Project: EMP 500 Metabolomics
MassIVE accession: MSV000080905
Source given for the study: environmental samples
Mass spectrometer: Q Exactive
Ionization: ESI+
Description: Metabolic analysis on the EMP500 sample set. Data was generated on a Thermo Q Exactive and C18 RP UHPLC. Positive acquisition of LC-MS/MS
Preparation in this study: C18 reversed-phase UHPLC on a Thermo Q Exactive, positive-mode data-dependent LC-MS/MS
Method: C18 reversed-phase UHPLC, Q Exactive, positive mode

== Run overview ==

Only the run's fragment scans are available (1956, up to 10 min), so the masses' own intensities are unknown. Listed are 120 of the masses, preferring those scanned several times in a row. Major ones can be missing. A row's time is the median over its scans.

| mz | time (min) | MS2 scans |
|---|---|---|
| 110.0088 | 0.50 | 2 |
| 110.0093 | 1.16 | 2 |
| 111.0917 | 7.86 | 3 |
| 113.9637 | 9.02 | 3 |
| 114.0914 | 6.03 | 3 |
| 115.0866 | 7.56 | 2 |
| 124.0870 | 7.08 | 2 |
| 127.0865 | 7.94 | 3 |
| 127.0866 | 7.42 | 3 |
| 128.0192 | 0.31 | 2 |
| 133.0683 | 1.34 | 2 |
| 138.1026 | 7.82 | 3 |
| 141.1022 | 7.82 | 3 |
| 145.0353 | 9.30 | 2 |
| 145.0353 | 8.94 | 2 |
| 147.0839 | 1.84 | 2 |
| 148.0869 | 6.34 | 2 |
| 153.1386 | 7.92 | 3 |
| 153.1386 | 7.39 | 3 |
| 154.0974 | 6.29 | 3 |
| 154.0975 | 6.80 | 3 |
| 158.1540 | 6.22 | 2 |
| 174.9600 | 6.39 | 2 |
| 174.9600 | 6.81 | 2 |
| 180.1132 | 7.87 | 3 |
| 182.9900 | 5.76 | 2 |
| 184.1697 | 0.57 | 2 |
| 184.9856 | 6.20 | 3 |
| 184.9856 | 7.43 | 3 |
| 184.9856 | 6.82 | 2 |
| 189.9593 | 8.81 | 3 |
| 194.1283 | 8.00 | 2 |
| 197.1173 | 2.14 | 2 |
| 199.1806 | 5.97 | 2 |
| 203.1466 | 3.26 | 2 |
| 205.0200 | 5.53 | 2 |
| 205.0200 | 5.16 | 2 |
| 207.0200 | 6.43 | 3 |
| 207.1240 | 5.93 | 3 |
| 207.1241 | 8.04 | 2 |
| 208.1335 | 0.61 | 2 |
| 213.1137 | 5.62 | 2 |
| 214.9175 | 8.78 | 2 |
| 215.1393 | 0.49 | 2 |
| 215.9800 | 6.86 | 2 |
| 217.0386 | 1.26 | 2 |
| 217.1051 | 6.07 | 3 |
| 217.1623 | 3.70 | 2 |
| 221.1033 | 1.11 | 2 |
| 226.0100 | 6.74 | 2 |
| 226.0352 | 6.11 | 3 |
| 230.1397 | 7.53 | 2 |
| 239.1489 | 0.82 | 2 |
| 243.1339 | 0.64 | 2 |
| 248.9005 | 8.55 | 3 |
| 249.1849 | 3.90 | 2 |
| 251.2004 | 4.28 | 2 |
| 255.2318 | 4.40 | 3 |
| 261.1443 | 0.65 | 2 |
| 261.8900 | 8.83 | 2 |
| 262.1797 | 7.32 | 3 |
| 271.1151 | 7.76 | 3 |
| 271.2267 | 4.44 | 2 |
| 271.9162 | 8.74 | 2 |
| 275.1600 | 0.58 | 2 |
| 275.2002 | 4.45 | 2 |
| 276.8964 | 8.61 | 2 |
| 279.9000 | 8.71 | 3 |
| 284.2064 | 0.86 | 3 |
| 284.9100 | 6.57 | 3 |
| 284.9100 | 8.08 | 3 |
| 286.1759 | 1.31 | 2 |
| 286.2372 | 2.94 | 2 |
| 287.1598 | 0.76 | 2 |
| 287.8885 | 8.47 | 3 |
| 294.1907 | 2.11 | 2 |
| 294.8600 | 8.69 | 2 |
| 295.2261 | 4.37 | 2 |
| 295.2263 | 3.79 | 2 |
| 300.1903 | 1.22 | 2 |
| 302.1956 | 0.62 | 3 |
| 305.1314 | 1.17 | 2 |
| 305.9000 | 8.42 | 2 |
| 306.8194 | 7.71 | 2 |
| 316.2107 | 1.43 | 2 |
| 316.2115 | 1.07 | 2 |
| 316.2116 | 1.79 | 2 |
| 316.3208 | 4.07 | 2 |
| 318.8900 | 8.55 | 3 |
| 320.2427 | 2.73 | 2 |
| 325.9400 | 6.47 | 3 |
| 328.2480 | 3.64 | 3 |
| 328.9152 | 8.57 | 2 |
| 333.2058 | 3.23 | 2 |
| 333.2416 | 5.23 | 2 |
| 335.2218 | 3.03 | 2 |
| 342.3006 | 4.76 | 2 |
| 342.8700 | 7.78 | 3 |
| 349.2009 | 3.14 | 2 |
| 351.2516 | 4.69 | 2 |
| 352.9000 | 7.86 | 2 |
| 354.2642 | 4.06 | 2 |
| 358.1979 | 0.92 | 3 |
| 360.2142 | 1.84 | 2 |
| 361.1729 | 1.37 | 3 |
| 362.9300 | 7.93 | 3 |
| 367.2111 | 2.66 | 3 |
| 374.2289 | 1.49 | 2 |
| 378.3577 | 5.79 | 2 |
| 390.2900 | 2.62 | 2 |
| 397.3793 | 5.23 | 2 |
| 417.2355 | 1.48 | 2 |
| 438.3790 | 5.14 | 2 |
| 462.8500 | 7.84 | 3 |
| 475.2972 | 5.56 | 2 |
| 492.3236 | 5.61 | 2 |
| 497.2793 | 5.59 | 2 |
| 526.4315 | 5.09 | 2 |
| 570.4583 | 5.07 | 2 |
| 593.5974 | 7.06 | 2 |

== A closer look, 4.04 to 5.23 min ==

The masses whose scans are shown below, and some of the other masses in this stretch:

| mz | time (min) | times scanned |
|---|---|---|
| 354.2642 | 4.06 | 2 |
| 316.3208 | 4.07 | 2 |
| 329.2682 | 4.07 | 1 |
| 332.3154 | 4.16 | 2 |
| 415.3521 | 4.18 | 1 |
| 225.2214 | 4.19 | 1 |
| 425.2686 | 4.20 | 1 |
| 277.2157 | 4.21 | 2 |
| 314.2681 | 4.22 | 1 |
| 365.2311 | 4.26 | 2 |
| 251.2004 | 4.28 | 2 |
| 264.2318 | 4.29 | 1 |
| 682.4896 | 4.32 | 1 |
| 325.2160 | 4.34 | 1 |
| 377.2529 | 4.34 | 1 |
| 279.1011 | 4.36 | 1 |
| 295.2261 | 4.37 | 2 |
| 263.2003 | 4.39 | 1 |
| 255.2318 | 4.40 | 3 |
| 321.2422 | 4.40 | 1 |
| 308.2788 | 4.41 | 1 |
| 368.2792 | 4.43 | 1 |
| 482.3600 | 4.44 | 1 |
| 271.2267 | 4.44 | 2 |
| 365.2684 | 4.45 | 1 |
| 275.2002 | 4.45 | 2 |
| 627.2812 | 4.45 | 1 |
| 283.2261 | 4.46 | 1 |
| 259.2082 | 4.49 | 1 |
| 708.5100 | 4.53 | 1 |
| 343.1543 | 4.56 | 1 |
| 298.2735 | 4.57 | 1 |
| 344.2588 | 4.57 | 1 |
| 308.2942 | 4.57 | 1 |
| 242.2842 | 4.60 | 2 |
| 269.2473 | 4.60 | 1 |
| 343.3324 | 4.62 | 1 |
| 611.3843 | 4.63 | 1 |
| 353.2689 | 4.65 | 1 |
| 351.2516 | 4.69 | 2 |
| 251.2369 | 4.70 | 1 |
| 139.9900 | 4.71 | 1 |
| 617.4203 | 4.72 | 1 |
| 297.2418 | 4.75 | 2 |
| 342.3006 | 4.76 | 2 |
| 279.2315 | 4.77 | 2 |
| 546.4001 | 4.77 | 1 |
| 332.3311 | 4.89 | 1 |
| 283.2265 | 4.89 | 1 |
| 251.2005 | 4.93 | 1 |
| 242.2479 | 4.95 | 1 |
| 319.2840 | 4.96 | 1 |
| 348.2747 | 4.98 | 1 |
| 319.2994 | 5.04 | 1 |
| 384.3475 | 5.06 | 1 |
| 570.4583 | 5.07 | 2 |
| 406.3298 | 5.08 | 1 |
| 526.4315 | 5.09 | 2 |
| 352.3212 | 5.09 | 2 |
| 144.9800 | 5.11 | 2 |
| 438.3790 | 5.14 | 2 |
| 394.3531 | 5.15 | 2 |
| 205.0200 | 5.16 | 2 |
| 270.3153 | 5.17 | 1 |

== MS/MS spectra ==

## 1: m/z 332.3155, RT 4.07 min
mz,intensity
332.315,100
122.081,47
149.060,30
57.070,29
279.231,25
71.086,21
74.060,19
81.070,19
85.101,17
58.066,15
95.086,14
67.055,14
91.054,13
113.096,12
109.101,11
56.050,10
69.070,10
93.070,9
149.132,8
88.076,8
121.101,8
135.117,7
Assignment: Tentative composition C19H42NO3+. A better scan would help confirm this. Confidence 0.67.
Assigned peaks: 332.315 C19H42NO3+ (precursor); 149.132 C11H17+; 135.117 C10H15+; 122.081 C4H12NO3+; 121.101 C9H13+; 113.096 C7H13O+; 109.101 C8H13+; 95.086 C7H11+; 93.070 C7H9+; 91.054 C7H7+; 88.076 C4H10NO+; 85.101 C6H13+; 81.070 C6H9+; 74.060 C3H8NO+; 71.086 C5H11+; 69.070 C5H9+; 67.055 C5H7+; 58.066 C3H8N+; 57.070 C4H9+; 56.050 C3H6N+

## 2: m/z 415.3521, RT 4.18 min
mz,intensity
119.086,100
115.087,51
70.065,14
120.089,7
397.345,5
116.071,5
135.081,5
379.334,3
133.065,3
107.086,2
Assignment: C23H47N2O4+; most likely C23H46N2O4 as [M+H]+. No structure assigned. Confidence 0.95. Class: Carboxylic acids and derivatives.
Ranked candidates for C23H46N2O4 [M+H]+: 3-hydroxyoctadecanoyl ornithine, CCCCCCCCCCCCCCCC(O)CC(=O)NC(CCCN)C(=O)O (0.19); none of these (0.81)
Assigned peaks: 397.345 C23H45N2O3+ loss of H2O; 135.081 C9H11O+; 119.086 C9H11+; 116.071 C5H10NO2+; 115.087 C5H11N2O+; 70.065 C4H8N+

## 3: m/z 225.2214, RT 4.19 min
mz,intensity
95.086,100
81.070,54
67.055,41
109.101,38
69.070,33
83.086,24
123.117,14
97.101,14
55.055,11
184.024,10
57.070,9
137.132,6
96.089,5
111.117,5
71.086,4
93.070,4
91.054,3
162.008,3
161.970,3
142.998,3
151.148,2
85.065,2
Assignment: Composition C15H29O+; not identified further. Confidence 1.00.
Assigned peaks: 137.132 C10H17+ loss of C5H12O; 123.117 C9H15+; 111.117 C8H15+; 109.101 C8H13+; 97.101 C7H13+; 95.086 C7H11+; 93.070 C7H9+; 83.086 C6H11+; 81.070 C6H9+; 71.086 C5H11+; 69.070 C5H9+; 67.055 C5H7+; 57.070 C4H9+; 55.055 C4H7+

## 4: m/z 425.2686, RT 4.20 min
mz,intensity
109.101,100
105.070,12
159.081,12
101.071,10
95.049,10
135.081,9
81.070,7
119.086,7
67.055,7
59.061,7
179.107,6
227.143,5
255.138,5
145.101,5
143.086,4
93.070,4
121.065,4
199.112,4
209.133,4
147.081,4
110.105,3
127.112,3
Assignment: Composition C27H37O4+; not identified further. Confidence 1.00. Class: Prenol lipids.
Assigned peaks: 255.138 C17H19O2+; 227.143 C16H19O+; 179.107 C11H15O2+; 159.081 C11H11O+; 145.101 C11H13+; 143.086 C11H11+; 135.081 C9H11O+; 119.086 C9H11+; 109.101 C8H13+; 105.070 C8H9+; 95.049 C6H7O+; 93.070 C7H9+; 81.070 C6H9+; 67.055 C5H7+

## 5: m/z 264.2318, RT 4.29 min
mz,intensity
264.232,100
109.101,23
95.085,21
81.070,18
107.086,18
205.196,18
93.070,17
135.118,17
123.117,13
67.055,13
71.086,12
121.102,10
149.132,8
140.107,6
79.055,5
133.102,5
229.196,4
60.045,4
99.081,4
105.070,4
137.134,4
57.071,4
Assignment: Tentative composition C17H30NO+. Confidence 0.80.
Assigned peaks: 264.232 C17H30NO+ (precursor); 229.196 C17H25+ loss of H2O + NH3; 205.196 C15H25+ loss of C2H5NO; 149.132 C11H17+; 140.107 C8H14NO+; 135.118 C10H15+; 133.102 C10H13+; 123.117 C9H15+; 121.102 C9H13+; 109.101 C8H13+; 107.086 C8H11+; 105.070 C8H9+; 99.081 C6H11O+; 95.085 C7H11+; 93.070 C7H9+; 81.070 C6H9+; 79.055 C6H7+; 71.086 C5H11+; 67.055 C5H7+; 60.045 C2H6NO+; 57.071 C4H9+

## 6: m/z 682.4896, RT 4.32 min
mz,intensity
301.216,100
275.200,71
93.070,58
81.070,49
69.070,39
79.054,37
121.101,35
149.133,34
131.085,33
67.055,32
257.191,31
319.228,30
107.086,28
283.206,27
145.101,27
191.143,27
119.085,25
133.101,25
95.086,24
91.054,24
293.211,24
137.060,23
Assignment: Candidate ion formulas, none certain: C38H68NO9+ 0.38. By mass alone: 149.133 C11H17+, 145.101 C11H13+, 133.101 C10H13+, 131.085 C10H11+, 121.101 C9H13+, 119.085 C9H11+, 107.086 C8H11+, 95.086 C7H11+, 93.070 C7H9+, 91.054 C7H7+, 81.070 C6H9+, 79.054 C6H7+, 69.070 C5H9+, 67.055 C5H7+. Possible markers: 91.054 (benzyl or tropylium).

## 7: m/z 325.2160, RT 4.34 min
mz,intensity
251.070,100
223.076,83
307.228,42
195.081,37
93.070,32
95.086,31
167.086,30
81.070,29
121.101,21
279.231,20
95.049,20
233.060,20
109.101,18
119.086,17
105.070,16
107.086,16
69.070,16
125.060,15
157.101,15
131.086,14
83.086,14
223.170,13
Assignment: Composition C22H29O2+; not identified further. A better scan would help confirm this. Confidence 0.97.
Assigned peaks: 223.170 C14H23O2+; 195.081 C14H11O+; 167.086 C13H11+; 157.101 C12H13+; 131.086 C10H11+; 125.060 C7H9O2+; 121.101 C9H13+; 119.086 C9H11+; 109.101 C8H13+; 107.086 C8H11+; 105.070 C8H9+; 95.086 C7H11+; 95.049 C6H7O+; 93.070 C7H9+; 83.086 C6H11+; 81.070 C6H9+; 69.070 C5H9+

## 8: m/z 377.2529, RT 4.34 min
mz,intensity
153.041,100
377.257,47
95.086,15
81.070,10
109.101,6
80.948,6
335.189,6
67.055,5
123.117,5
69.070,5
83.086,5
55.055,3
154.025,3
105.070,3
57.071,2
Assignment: By mass alone: 123.117 C9H15+, 109.101 C8H13+, 95.086 C7H11+, 81.070 C6H9+, 67.055 C5H7+.

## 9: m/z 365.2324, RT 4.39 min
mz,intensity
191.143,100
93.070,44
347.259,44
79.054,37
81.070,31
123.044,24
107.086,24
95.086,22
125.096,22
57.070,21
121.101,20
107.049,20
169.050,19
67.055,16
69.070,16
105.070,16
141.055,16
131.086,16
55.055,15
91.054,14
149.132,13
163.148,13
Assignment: Composition C21H33O5+; not identified further. Confidence 1.00.
Assigned peaks: 191.143 C13H19O+; 169.050 C8H9O4+; 163.148 C12H19+; 149.132 C11H17+; 141.055 C7H9O3+; 131.086 C10H11+; 125.096 C8H13O+; 123.044 C7H7O2+; 121.101 C9H13+; 107.086 C8H11+; 107.049 C7H7O+; 105.070 C8H9+; 95.086 C7H11+; 93.070 C7H9+; 91.054 C7H7+; 81.070 C6H9+; 79.054 C6H7+; 69.070 C5H9+; 67.055 C5H7+; 57.070 C4H9+; 55.055 C4H7+

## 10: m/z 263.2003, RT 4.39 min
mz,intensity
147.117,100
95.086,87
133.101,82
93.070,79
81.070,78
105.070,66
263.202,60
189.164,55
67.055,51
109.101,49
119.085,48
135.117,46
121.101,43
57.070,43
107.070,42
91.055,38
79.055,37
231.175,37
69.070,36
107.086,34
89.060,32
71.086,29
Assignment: Composition C17H27O2+; not identified further. Confidence 1.00. Class: Prenol lipids.
Assigned peaks: 263.202 C17H27O2+ (precursor); 231.175 C16H23O+ loss of CH4O; 189.164 C14H21+ loss of C3H6O2; 147.117 C11H15+; 135.117 C10H15+; 133.101 C10H13+; 121.101 C9H13+; 119.085 C9H11+; 109.101 C8H13+; 107.086 C8H11+; 105.070 C8H9+; 95.086 C7H11+; 93.070 C7H9+; 91.055 C7H7+; 81.070 C6H9+; 79.055 C6H7+; 71.086 C5H11+; 69.070 C5H9+; 67.055 C5H7+; 57.070 C4H9+

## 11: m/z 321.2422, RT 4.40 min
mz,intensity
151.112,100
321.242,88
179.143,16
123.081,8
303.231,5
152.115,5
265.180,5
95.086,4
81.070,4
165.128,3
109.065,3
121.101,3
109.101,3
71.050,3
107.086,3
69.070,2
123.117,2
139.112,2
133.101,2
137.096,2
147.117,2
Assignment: Composition C20H33O3+; not identified further. Confidence 1.00.
Assigned peaks: 321.242 C20H33O3+ (precursor); 303.231 C20H31O2+ loss of H2O; 265.180 C16H25O3+ loss of C4H8; 179.143 C12H19O+; 151.112 C10H15O+; 123.081 C8H11O+; 95.086 C7H11+

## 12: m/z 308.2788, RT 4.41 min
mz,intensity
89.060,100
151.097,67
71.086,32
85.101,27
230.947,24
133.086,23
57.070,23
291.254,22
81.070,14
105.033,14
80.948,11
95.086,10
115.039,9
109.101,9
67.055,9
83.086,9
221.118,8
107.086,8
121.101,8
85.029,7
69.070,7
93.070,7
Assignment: C16H38NO4+; most likely C16H34O4 as [M+NH4]+. No structure assigned. Confidence 0.95. Class: Organooxygen compounds.
Ranked candidates for C16H34O4 [M+NH4]+: 2-[2-(2-decoxyethoxy)ethoxy]ethanol, CCCCCCCCCCOCCOCCOCCO (0.32); 2-[2-[2-(7-methylnonoxy)ethoxy]ethoxy]ethanol, CCC(C)CCCCCCOCCOCCOCCO (0.06); 2-[2-[2-(8-methylnonoxy)ethoxy]ethoxy]ethanol, CC(C)CCCCCCCOCCOCCOCCO (0.05); 2-[2-[2-(3-methylnonoxy)ethoxy]ethoxy]ethanol, CCCCCCC(C)CCOCCOCCOCCO (0.04); 2-[2-[2-(2-methylnonoxy)ethoxy]ethoxy]ethanol, CCCCCCCC(C)COCCOCCOCCO (0.03); none of these (0.50)
Assigned peaks: 291.254 C16H35O4+ loss of NH3; 151.097 C6H15O4+; 121.101 C9H13+; 109.101 C8H13+; 107.086 C8H11+; 95.086 C7H11+; 93.070 C7H9+; 85.101 C6H13+; 85.029 C4H5O2+; 83.086 C6H11+; 81.070 C6H9+; 71.086 C5H11+; 69.070 C5H9+; 67.055 C5H7+; 57.070 C4H9+

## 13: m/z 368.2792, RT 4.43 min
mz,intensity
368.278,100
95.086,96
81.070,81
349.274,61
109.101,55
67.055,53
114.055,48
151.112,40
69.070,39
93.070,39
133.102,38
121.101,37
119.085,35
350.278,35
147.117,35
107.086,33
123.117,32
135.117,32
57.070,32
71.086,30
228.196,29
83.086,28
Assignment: Composition C21H38NO4+; not identified further. Confidence 0.97.
Assigned peaks: 368.278 C21H38NO4+ (precursor); 228.196 C13H26NO2+; 151.112 C10H15O+; 147.117 C11H15+; 135.117 C10H15+; 133.102 C10H13+; 123.117 C9H15+; 121.101 C9H13+; 119.085 C9H11+; 114.055 C5H8NO2+; 109.101 C8H13+; 107.086 C8H11+; 95.086 C7H11+; 93.070 C7H9+; 83.086 C6H11+; 81.070 C6H9+; 71.086 C5H11+; 69.070 C5H9+; 67.055 C5H7+; 57.070 C4H9+

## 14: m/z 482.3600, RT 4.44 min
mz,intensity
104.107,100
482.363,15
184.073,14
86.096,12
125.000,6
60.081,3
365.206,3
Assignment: LPC O-16:0, C24H52NO6P, [M+H]+ (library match). Class: ether lysophosphatidylcholine.
Assigned peaks: 482.363 C24H53NO6P+ (precursor); 184.073 C5H15NO4P+; 125.000 C2H6O4P+; 104.107 C5H14NO+; 86.096 C5H12N+; 60.081 C3H10N+

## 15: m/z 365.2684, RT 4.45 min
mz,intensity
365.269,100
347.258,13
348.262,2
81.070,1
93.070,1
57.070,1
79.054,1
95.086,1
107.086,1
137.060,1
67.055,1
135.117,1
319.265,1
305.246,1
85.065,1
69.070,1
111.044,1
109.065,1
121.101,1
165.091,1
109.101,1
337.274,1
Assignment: Composition C22H37O4+; not identified further. Confidence 1.00.
Assigned peaks: 365.269 C22H37O4+ (precursor); 347.258 C22H35O3+ loss of H2O; 337.274 C21H37O3+ loss of CO; 319.265 C21H35O2+ loss of CH2O2; 305.246 C20H33O2+ loss of C2H4O2; 165.091 C10H13O2+; 137.060 C8H9O2+; 135.117 C10H15+; 121.101 C9H13+; 111.044 C6H7O2+; 109.101 C8H13+; 109.065 C7H9O+; 107.086 C8H11+; 95.086 C7H11+; 93.070 C7H9+; 85.065 C5H9O+; 81.070 C6H9+; 79.054 C6H7+; 69.070 C5H9+; 67.055 C5H7+; 57.070 C4H9+

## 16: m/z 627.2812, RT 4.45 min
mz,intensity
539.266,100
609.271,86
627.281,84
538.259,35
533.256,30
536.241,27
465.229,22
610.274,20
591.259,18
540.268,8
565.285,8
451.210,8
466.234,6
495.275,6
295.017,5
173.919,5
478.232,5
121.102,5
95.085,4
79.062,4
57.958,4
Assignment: C35H39N4O7+; most likely C35H38N4O7 as [M+H]+. No structure assigned. Confidence 0.92. Class: Tetrapyrroles and derivatives.
Assigned peaks: 627.281 C35H39N4O7+ (precursor); 609.271 C35H37N4O6+ loss of H2O; 591.259 C35H35N4O5+ loss of 2 H2O; 565.285 C34H37N4O4+ loss of CH2O3; 539.266 C32H35N4O4+ loss of C3H4O3; 538.259 C34H36NO5+ loss of CH3N3O2; 478.232 C27H32N3O5+; 465.229 C29H29N4O2+; 451.210 C27H31O6+; 121.102 C9H13+; 95.085 C7H11+

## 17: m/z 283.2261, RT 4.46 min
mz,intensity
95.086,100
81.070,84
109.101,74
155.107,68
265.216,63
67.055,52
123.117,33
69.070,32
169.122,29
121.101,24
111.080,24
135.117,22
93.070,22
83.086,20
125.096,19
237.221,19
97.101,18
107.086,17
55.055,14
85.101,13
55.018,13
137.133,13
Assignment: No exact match. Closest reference: FA 16:1 ([M+H-H2O]+ 237.2213), shifted by +46.0055 (+CH2O2). That gives C17H31O3+. The scaffold is a hypothesis.
Assigned peaks: 265.216 C17H29O2+ loss of H2O; 237.221 C16H29O+ loss of CH2O2; 169.122 C10H17O2+; 155.107 C9H15O2+; 137.133 C10H17+; 135.117 C10H15+; 125.096 C8H13O+; 123.117 C9H15+; 121.101 C9H13+; 111.080 C7H11O+; 109.101 C8H13+; 107.086 C8H11+; 97.101 C7H13+; 95.086 C7H11+; 93.070 C7H9+; 85.101 C6H13+; 83.086 C6H11+; 81.070 C6H9+; 69.070 C5H9+; 67.055 C5H7+; 55.055 C4H7+

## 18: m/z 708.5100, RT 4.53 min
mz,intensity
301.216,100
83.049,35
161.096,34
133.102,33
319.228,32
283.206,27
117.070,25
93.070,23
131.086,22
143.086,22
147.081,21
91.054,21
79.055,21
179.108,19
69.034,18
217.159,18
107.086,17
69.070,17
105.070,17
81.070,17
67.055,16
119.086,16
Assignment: By mass alone: 143.086 C11H11+, 133.102 C10H13+, 131.086 C10H11+, 119.086 C9H11+, 117.070 C9H9+, 107.086 C8H11+, 105.070 C8H9+, 93.070 C7H9+, 91.054 C7H7+, 81.070 C6H9+, 79.055 C6H7+, 69.070 C5H9+, 69.034 C4H5O+, 67.055 C5H7+. Possible markers: 91.054 (benzyl or tropylium).

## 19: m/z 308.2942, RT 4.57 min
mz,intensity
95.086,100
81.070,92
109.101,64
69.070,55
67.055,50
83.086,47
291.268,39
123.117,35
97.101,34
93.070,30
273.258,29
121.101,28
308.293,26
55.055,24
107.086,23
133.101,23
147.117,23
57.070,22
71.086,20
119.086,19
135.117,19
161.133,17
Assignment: Composition C20H38NO+; not identified further. Confidence 0.99.
Assigned peaks: 308.293 C20H38NO+ (precursor); 291.268 C20H35O+ loss of NH3; 273.258 C20H33+ loss of H2O + NH3; 161.133 C12H17+; 147.117 C11H15+; 135.117 C10H15+; 133.101 C10H13+; 123.117 C9H15+; 121.101 C9H13+; 119.086 C9H11+; 109.101 C8H13+; 107.086 C8H11+; 97.101 C7H13+; 95.086 C7H11+; 93.070 C7H9+; 83.086 C6H11+; 81.070 C6H9+; 71.086 C5H11+; 69.070 C5H9+; 67.055 C5H7+; 57.070 C4H9+; 55.055 C4H7+

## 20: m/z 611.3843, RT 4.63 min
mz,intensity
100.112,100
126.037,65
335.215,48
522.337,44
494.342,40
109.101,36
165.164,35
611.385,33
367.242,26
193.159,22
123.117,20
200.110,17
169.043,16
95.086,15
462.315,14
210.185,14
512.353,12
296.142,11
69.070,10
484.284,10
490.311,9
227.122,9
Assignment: [M+H]+ of C31H54N4O6S; probably CCCC(CCC(C)C1OC(=O)C(C)NC(=O)C(C(C)CC)N(C)C(=O)C2(C)CSC(=N2)C(C)NC(=O)C1(C)C)OC or a near isomer. Confidence 0.74. Class: Peptidomimetics.
Assigned peaks: 611.385 C31H55N4O6S+ (precursor); 522.337 C28H48N3O4S+ loss of C3H7NO2; 512.353 C27H50N3O4S+ loss of C4H5NO2; 494.342 C27H48N3O3S+; 490.311 C27H44N3O3S+; 484.284 C24H42N3O5S+; 462.315 C26H44N3O2S+; 367.242 C20H35N2O2S+; 335.215 C19H31N2OS+; 227.122 C11H19N2OS+; 210.185 C13H24NO+; 200.110 C10H18NOS+; 193.159 C13H21O+; 169.043 C7H9N2OS+; 165.164 C12H21+; 126.037 C6H8NS+; 123.117 C9H15+; 109.101 C8H13+; 100.112 C6H14N+; 95.086 C7H11+; 69.070 C5H9+

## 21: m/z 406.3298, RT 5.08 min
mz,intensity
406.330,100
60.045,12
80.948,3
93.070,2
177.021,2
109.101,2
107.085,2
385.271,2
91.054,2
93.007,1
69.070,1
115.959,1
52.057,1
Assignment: Candidate ion formulas, none certain: C25H44NO3+ 0.33. By mass alone: 109.101 C8H13+, 107.085 C8H11+, 93.070 C7H9+, 91.054 C7H7+, 69.070 C5H9+, 60.045 C2H6NO+.

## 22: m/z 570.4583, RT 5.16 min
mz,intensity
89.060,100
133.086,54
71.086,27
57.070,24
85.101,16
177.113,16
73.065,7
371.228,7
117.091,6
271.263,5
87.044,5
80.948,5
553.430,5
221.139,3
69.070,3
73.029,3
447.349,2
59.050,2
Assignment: Tentatively CCCCCCCCCCCCCOCCOCCOCCOCCOCCOCCOCCOCCO or a related isomer (C29H60O9, [M+NH4]+). Confidence 0.52. Class: Organooxygen compounds.
Ranked candidates for C29H60O9 [M+NH4]+: CCCCCCCCCCCCCOCCOCCOCCOCCOCCOCCOCCOCCO (0.41); CC(C)CCCCCCCCCCOCCOCCOCCOCCOCCOCCOCCOCCO (0.10); none of these (0.49)
Assigned peaks: 553.430 C29H61O9+ loss of NH3; 371.228 C16H35O9+; 271.263 C17H35O2+; 177.113 C8H17O4+; 133.086 C6H13O3+; 117.091 C6H13O2+; 89.060 C4H9O2+; 87.044 C4H7O2+; 85.101 C6H13+; 73.065 C4H9O+; 71.086 C5H11+; 57.070 C4H9+

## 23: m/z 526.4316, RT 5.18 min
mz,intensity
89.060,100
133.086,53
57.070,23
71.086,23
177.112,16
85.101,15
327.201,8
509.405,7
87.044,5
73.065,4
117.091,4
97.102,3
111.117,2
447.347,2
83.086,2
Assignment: Tentatively CCCCCCCCCCCCCOCCOCCOCCOCCOCCOCCOCCO or a related isomer (C27H56O8, [M+NH4]+). Confidence 0.70. Class: Organooxygen compounds.
Assigned peaks: 509.405 C27H57O8+ loss of NH3; 327.201 C14H31O8+; 87.044 C4H7O2+; 85.101 C6H13+; 71.086 C5H11+; 57.070 C4H9+

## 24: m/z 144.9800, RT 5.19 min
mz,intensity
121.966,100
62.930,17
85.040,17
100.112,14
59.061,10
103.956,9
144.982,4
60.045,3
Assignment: Reads as inorganic or metal-containing ion. A better scan would help confirm this. Confidence 0.63.

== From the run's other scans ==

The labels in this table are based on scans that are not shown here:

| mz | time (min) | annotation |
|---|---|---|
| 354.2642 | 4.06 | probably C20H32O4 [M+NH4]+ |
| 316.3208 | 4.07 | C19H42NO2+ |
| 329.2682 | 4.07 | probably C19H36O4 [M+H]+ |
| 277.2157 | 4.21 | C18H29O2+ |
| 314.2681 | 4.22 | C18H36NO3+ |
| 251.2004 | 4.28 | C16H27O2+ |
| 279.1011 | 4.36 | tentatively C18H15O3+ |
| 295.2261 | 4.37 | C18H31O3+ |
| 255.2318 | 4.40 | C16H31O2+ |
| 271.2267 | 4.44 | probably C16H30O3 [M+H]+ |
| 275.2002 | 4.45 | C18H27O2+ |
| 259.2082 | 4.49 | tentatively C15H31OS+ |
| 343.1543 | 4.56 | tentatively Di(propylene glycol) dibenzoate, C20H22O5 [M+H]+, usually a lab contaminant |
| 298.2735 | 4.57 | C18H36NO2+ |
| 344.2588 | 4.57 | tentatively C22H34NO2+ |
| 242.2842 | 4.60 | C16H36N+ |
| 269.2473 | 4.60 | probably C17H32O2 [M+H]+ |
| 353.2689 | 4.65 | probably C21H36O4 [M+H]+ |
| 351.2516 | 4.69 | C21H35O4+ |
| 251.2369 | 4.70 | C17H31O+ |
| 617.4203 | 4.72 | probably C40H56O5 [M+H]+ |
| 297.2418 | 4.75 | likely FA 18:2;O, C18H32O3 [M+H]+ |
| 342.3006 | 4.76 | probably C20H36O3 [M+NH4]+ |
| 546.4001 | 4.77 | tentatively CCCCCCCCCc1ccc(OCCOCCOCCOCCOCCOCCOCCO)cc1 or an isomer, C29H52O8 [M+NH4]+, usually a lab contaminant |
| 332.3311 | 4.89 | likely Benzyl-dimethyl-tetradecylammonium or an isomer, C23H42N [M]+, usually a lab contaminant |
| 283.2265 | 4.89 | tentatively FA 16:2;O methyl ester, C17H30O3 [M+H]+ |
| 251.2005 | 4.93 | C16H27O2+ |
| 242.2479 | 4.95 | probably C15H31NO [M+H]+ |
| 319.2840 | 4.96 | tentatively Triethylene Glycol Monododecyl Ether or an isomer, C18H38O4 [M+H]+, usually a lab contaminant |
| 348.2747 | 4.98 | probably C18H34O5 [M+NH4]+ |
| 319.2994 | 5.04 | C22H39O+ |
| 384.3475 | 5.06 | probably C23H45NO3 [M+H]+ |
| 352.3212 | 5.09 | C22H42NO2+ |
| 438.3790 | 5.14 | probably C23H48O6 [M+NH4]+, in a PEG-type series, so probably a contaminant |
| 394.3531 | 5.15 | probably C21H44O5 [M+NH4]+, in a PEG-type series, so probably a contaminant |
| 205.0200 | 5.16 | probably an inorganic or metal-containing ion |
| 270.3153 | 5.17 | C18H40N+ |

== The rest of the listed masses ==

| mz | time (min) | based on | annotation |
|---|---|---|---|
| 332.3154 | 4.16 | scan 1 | tentatively C19H42NO3+ |
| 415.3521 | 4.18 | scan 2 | probably C23H46N2O4 [M+H]+ |
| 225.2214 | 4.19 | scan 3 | C15H29O+ |
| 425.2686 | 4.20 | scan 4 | C27H37O4+ |
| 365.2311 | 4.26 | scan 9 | C21H33O5+ |
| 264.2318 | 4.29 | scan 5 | tentatively C17H30NO+ |
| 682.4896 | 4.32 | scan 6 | unknown |
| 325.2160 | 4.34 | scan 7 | probably C22H29O2+ |
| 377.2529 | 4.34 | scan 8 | unknown |
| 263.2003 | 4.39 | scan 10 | C17H27O2+ |
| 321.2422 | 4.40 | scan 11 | C20H33O3+ |
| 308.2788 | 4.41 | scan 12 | probably C16H34O4 [M+NH4]+ |
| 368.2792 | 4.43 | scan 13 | C21H38NO4+ |
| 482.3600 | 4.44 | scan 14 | putatively LPC O-16:0, C24H52NO6P [M+H]+ |
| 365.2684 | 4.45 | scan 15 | C22H37O4+ |
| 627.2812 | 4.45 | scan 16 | probably C35H38N4O7 [M+H]+ |
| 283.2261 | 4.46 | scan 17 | C17H31O3+ |
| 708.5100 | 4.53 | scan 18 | unknown |
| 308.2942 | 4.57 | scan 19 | C20H38NO+ |
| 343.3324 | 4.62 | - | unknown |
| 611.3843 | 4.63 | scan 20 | likely CCCC(CCC(C)C1OC(=O)C(C)NC(=O)C(C(C)CC)N(C)C(=O)C2(C)CSC(=N2)C(C)NC(=O)C1(C)C)OC or an isomer, C31H54N4O6S [M+H]+ |
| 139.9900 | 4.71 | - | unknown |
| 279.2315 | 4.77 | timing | probably [M+H-H2O]+ of the molecule that gives 297.2418 (likely FA 18:2;O) |
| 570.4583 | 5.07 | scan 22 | tentatively CCCCCCCCCCCCCOCCOCCOCCOCCOCCOCCOCCOCCO or an isomer, C29H60O9 [M+NH4]+, usually a lab contaminant |
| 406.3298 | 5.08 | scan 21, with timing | probably [M+Na]+ of the molecule that gives 384.3475 (C23H45NO3) |
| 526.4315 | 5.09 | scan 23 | tentatively CCCCCCCCCCCCCOCCOCCOCCOCCOCCOCCOCCO or an isomer, C27H56O8 [M+NH4]+, usually a lab contaminant |
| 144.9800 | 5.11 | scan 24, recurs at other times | probably an inorganic or metal-containing ion (perhaps background, or a peak's tail) |

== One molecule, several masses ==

- At 4.75 min, 2 masses probably come from one molecule, likely FA 18:2;O (C18H32O3): 297.2418 [M+H]+ and 279.2315 [M+H-H2O]+.
- At 5.06 min, 2 masses probably come from one molecule, C23H45NO3: 384.3475 [M+H]+ and 406.3298 [M+Na]+.